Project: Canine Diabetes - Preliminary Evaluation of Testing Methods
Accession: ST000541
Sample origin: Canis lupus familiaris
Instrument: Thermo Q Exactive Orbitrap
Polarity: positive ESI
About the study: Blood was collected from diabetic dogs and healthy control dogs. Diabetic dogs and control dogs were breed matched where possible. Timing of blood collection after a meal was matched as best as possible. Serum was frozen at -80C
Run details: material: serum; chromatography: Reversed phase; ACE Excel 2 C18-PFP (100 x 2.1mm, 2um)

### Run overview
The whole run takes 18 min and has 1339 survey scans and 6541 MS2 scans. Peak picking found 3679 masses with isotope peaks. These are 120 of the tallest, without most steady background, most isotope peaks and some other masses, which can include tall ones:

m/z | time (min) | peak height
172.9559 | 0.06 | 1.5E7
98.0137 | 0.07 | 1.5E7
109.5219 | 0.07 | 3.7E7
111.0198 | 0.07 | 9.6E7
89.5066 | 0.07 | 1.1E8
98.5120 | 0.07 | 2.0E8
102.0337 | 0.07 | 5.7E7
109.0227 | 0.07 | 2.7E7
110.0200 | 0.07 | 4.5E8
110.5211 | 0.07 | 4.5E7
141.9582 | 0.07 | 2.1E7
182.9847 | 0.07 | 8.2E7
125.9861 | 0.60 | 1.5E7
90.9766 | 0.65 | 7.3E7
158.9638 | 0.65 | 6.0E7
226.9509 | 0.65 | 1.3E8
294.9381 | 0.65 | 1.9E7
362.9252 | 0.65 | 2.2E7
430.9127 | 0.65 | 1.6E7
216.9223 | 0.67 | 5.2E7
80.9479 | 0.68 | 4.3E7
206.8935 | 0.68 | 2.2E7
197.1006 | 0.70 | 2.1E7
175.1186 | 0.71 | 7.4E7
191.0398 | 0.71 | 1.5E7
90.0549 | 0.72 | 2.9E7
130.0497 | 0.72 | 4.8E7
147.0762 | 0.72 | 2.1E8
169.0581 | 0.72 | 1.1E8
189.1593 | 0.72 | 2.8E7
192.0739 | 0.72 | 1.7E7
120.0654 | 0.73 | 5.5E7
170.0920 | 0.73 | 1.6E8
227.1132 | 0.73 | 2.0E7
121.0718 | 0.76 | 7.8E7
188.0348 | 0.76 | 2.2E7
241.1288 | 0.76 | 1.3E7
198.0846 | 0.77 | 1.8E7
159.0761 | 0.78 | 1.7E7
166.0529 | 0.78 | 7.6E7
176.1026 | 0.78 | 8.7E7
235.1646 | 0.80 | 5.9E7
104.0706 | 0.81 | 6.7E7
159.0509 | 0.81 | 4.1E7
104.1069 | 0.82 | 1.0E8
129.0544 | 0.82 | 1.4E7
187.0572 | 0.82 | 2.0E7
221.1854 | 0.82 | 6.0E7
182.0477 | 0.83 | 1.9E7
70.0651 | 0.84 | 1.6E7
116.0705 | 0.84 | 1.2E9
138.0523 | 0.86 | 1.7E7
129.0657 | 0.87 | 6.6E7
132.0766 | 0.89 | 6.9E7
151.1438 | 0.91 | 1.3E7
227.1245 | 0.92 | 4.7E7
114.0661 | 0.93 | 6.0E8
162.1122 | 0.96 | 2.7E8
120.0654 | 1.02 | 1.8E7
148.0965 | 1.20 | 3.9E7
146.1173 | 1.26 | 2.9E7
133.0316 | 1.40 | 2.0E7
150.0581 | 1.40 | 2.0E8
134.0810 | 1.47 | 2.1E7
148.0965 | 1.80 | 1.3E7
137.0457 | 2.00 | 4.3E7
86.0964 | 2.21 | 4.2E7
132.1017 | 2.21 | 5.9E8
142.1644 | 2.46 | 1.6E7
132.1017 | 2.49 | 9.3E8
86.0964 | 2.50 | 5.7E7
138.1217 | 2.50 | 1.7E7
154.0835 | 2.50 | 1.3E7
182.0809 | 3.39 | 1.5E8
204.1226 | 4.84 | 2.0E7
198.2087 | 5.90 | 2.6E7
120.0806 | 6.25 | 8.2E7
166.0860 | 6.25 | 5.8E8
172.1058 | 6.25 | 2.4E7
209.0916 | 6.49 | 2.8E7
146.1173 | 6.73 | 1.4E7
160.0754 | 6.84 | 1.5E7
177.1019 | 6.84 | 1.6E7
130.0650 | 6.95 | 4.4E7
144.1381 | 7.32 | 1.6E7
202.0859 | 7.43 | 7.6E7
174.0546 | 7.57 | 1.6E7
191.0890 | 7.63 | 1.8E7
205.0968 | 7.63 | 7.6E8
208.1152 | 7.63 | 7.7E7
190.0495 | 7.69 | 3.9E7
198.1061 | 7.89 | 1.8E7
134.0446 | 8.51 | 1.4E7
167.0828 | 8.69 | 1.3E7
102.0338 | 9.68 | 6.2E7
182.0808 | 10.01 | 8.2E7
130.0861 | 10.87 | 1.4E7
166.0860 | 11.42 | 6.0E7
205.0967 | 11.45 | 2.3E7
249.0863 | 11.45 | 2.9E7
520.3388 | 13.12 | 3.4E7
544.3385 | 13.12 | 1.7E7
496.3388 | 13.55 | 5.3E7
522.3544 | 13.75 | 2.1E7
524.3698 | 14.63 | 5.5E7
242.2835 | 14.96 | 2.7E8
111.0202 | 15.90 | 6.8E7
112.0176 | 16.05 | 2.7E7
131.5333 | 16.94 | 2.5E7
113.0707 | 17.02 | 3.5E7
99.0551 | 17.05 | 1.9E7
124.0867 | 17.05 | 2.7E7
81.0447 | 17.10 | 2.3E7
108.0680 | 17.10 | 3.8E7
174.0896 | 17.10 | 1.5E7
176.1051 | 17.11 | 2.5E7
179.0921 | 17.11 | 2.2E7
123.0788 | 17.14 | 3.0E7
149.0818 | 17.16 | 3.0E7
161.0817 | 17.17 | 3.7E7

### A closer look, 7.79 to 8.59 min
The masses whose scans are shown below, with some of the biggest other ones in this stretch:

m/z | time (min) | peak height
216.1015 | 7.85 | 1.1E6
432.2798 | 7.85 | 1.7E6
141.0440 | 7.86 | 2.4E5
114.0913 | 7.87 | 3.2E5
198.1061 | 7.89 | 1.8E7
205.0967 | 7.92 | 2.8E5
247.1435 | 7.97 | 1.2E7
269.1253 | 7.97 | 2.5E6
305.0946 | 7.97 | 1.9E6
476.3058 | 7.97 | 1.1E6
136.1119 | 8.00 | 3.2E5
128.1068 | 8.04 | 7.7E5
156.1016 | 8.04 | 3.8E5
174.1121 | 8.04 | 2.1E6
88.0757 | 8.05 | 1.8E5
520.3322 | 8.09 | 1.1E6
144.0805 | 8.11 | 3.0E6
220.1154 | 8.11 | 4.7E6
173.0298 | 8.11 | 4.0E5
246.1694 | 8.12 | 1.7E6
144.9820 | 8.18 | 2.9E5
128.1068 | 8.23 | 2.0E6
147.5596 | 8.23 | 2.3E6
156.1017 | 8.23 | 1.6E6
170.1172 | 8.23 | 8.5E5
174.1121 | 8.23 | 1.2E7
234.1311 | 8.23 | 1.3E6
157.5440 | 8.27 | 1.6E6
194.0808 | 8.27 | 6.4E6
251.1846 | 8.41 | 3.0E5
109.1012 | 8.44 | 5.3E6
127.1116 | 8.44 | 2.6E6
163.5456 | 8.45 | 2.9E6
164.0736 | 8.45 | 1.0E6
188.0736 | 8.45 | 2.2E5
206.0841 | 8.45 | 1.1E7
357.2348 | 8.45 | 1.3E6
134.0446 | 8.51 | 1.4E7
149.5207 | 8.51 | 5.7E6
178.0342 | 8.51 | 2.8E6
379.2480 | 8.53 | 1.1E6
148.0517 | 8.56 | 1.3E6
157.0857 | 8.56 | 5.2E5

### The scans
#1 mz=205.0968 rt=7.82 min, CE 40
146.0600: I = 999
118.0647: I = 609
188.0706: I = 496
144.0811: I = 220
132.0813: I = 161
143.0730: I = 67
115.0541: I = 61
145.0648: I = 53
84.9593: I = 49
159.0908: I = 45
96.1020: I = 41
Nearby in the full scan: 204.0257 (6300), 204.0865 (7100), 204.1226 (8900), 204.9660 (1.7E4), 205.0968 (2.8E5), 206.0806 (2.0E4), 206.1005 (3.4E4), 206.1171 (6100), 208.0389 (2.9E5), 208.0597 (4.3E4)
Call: [M+H]+, C11H12N2O2, NC(Cc1c[nH]c2ccccc12)C(=O)O, Tryptophan [level 2]. (Indoles and derivatives).
Fragment ions:
  188.0706 C11H10NO2+
  159.0908 C10H11N2+ tryptophan immonium
  146.0600 C9H8NO+
  144.0811 C10H10N+
  132.0813 C9H10N+ (piece *Cc1c[nH]c2ccccc12)
  118.0647 C8H8N+ (piece *c1c[nH]c2ccccc12)
  115.0541 C9H7+

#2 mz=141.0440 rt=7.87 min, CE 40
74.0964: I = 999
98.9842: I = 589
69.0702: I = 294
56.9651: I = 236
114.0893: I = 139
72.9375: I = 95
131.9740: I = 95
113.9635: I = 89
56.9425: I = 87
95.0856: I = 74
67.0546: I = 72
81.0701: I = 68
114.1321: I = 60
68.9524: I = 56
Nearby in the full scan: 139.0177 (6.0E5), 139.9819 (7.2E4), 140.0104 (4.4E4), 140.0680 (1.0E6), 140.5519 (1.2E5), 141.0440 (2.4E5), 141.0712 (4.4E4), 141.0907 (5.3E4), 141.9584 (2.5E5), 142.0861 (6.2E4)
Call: Unknown. The spectrum may be mixed.

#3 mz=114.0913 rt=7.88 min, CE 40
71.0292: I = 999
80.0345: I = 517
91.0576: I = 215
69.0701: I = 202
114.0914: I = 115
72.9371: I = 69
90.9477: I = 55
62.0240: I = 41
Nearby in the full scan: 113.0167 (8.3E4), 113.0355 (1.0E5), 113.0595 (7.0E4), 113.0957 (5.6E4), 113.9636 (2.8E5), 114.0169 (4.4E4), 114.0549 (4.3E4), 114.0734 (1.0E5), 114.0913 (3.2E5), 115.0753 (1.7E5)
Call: Tentative composition C6H12NO+. Another ion of the same compound would help confirm this. Much of the strong signal is not assigned to this ion. The spectrum may be mixed.

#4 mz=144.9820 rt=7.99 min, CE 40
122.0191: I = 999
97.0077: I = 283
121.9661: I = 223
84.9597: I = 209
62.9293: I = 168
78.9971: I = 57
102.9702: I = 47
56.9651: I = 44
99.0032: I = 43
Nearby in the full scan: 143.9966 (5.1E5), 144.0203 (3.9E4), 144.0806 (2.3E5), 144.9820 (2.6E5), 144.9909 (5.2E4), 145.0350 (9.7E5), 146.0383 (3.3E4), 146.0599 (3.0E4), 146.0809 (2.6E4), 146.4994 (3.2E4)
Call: Likely inorganic or metal-containing ion. The spectrum may be mixed.

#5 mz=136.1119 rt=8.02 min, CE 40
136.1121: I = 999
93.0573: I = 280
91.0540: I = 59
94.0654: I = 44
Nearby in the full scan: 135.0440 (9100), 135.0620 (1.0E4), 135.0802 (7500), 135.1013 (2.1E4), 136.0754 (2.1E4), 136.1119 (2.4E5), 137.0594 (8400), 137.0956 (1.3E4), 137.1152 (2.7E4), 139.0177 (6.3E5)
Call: Composition C9H14N+; not identified further.
Fragment ions:
  136.1121 precursor
  94.0654 C6H8N+
  93.0573 C6H7N+•
  91.0540 C7H7+

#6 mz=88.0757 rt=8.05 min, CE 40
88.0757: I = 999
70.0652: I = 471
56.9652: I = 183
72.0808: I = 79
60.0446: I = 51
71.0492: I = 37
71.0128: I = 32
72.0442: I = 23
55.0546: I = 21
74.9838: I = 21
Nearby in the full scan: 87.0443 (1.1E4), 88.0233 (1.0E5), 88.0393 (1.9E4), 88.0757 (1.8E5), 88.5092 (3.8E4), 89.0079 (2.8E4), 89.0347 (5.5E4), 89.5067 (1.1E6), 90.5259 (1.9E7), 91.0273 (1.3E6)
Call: C4H10NO+; most likely C4H9NO as [M+H]+. No structure assigned.
Fragment ions:
  88.0757 precursor
  72.0442 C3H6NO+
  71.0492 C4H7O+
  70.0652 C4H8N+
  60.0446 C2H6NO+
Possible structures for C4H9NO [M+H]+ (probability):
  43% N-ethylacetamide, CCNC(C)=O
  6% 3-methylazetidin-2-ol, CC1CNC1O
  6% 1-methylazetidin-2-ol, CN1CCC1O
  4% 2-methylazetidin-2-ol, CC1(O)CCN1
  41% not listed

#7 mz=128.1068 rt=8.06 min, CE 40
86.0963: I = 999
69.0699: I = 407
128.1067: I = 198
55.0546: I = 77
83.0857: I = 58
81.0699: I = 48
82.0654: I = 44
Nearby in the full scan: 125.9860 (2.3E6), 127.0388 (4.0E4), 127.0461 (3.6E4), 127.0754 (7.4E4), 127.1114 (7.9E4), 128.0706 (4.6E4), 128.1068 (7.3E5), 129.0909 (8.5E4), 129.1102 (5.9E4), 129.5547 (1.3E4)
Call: Composition C7H14NO+; not identified further.
Fragment ions:
  128.1067 precursor
  86.0963 C5H12N+
  83.0857 C6H11+
  82.0654 C5H8N+
  81.0699 C6H9+
  69.0699 C5H9+
  55.0546 C4H7+

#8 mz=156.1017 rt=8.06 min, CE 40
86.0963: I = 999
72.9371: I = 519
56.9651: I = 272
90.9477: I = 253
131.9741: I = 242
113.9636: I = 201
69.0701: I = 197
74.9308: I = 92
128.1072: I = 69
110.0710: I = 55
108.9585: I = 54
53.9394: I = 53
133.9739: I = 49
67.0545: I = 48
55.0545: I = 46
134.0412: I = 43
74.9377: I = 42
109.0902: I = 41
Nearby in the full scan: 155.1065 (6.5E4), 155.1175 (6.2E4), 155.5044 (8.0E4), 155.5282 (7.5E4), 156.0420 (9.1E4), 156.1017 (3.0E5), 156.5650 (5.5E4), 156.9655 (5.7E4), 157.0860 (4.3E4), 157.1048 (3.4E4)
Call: Composition C8H14NO2+; not identified further. Much of the strong signal is not assigned to this ion. The spectrum may be mixed.

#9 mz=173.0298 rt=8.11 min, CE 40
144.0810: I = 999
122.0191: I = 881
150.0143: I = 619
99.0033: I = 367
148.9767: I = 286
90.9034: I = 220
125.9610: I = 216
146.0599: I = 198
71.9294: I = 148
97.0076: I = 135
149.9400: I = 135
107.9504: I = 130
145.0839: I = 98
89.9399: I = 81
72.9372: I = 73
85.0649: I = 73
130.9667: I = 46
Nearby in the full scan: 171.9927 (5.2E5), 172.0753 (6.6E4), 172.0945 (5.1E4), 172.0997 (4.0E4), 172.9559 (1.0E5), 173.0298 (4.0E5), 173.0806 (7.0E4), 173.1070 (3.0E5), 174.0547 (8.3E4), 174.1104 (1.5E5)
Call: Unknown. The spectrum may be mixed.

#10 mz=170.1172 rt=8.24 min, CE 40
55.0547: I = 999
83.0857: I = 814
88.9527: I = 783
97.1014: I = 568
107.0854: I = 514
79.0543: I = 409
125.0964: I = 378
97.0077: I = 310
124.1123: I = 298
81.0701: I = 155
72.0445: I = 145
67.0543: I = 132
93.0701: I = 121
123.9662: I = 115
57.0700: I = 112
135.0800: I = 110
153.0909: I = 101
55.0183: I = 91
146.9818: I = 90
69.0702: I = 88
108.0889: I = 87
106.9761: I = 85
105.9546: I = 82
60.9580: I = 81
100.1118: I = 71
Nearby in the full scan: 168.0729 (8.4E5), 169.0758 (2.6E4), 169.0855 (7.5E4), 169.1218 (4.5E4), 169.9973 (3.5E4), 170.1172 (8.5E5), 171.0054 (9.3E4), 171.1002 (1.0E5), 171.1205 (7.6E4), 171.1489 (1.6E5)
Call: Composition C9H16NO2+; not identified further.
Fragment ions:
  153.0909 C9H13O2+
  135.0800 C9H11O+
  125.0964 C8H13O+
  124.1123 C8H14N+
  107.0854 C8H11+
  100.1118 C6H14N+
  97.1014 C7H13+
  93.0701 C7H9+
  83.0857 C6H11+
  81.0701 C6H9+
  79.0543 C6H7+
  72.0445 C3H6NO+
  69.0702 C5H9+
  67.0543 C5H7+
  57.0700 C4H9+
  55.0547 C4H7+
  55.0183 C3H3O+
Possible structures for C9H17NO3 [M+H-H2O]+ (probability):
  11% 9-amino-9-oxononanoic acid, NC(=O)CCCCCCCC(=O)O
  89% not listed

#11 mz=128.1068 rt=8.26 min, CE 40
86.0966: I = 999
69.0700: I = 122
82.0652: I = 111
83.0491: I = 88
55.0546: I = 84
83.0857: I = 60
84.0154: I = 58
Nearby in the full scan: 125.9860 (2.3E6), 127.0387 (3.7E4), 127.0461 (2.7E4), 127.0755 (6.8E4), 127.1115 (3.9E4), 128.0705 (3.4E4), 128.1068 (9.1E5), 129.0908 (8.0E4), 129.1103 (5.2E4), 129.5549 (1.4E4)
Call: Composition C7H14NO+; not identified further.
Fragment ions:
  86.0966 C5H12N+
  83.0857 C6H11+
  83.0491 C5H7O+
  82.0652 C5H8N+
  69.0700 C5H9+
  55.0546 C4H7+

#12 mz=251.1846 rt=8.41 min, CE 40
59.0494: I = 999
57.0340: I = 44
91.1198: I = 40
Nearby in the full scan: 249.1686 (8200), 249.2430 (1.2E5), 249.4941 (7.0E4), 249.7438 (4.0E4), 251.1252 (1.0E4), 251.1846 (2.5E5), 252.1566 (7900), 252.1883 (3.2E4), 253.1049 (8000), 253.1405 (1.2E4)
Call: C12H27O5+; most likely C12H26O5 as [M+H]+. No structure assigned.
Fragment ions:
  59.0494 C3H7O+
  57.0340 C3H5O+
Possible structures for C12H26O5 [M+H]+ (probability):
  36% Tetrapropylene glycol, CC(O)COC(C)COC(C)COC(C)CO
  14% CC(O)COC(C)COCC(C)OCC(C)O
  5% 3-[3-[3-(3-hydroxypropoxy)propoxy]propoxy]propan-1-ol, OCCCOCCCOCCCOCCCO
  45% not listed

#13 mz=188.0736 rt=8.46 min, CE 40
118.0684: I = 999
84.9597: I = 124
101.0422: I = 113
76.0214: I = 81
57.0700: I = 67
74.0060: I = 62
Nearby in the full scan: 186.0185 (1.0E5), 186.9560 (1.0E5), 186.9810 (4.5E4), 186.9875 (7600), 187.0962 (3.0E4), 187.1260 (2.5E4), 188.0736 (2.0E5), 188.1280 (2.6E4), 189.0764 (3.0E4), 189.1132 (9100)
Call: Tentative composition C8H14NO2S+.
Fragment ions:
  118.0684 C5H12NS+
  101.0422 C5H9S+
  76.0214 C2H6NS+
  74.0060 C2H4NS+
  57.0700 C4H9+

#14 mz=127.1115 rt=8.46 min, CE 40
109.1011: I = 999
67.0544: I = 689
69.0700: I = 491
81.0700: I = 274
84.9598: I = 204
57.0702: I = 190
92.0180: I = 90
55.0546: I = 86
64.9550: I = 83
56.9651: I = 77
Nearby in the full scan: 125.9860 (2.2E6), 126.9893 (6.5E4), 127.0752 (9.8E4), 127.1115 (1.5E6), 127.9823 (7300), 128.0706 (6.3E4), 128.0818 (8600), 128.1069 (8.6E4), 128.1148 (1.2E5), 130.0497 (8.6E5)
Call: C8H15O+; most likely C8H14O as [M+H]+. No structure assigned.
Fragment ions:
  109.1011 C8H13+
  81.0700 C6H9+
  69.0700 C5H9+
  67.0544 C5H7+
  57.0702 C4H9+
  55.0546 C4H7+

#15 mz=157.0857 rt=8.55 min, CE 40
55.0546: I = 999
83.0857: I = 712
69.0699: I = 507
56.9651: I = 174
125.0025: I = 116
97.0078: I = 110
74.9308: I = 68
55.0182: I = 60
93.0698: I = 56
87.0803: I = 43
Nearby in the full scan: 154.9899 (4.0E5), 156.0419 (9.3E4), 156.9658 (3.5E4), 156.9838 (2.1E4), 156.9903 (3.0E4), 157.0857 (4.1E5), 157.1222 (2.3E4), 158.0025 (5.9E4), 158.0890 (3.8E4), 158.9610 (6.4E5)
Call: Composition C8H13O3+; not identified further.
Fragment ions:
  93.0698 C7H9+
  87.0803 C5H11O+
  83.0857 C6H11+
  69.0699 C5H9+
  55.0546 C4H7+
  55.0182 C3H3O+

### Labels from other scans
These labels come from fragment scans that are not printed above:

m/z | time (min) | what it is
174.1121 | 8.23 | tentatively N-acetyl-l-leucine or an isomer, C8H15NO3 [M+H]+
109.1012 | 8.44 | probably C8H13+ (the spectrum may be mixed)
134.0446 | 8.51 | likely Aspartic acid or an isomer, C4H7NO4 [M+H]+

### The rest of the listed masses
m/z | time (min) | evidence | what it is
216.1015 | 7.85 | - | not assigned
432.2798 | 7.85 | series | probably a PEG-type polymer or detergent, one of a series 44.026 Da apart in neutral mass
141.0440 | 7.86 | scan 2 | not assigned
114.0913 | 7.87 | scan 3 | tentatively C6H12NO+ (the spectrum may be mixed)
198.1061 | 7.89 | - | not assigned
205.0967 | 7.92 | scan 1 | putatively Tryptophan, C11H12N2O2 [M+H]+
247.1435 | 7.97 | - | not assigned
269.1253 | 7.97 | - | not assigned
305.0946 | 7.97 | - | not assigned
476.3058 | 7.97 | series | probably a PEG-type polymer or detergent, one of a series 44.026 Da apart in neutral mass
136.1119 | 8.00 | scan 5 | C9H14N+
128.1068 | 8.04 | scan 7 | C7H14NO+
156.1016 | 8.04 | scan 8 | probably C8H14NO2+ (the spectrum may be mixed)
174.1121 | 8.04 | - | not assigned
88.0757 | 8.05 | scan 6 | probably C4H9NO [M+H]+
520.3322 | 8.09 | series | probably a PEG-type polymer or detergent, one of a series 44.026 Da apart in neutral mass
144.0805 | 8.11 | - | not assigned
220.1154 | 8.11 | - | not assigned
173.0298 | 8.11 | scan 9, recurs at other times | not assigned (perhaps background, or a peak's tail)
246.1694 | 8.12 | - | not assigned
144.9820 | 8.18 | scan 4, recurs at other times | probably an inorganic or metal-containing ion (perhaps background, or a peak's tail)
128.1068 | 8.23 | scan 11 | C7H14NO+
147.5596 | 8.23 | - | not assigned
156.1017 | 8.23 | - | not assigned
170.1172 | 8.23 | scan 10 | C9H16NO2+
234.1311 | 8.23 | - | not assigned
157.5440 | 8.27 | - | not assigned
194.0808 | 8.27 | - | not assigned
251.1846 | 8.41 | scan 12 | probably C12H26O5 [M+H]+
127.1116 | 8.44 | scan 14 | probably C8H14O [M+H]+
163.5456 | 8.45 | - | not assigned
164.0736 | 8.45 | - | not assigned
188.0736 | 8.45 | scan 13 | tentatively C8H14NO2S+
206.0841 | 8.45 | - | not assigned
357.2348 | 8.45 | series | probably a PEG-type polymer or detergent, one of a series 44.026 Da apart in neutral mass
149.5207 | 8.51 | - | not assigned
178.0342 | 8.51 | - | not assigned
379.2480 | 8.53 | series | probably a PEG-type polymer or detergent, one of a series 44.026 Da apart in neutral mass
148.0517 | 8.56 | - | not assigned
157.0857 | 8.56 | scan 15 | C8H13O3+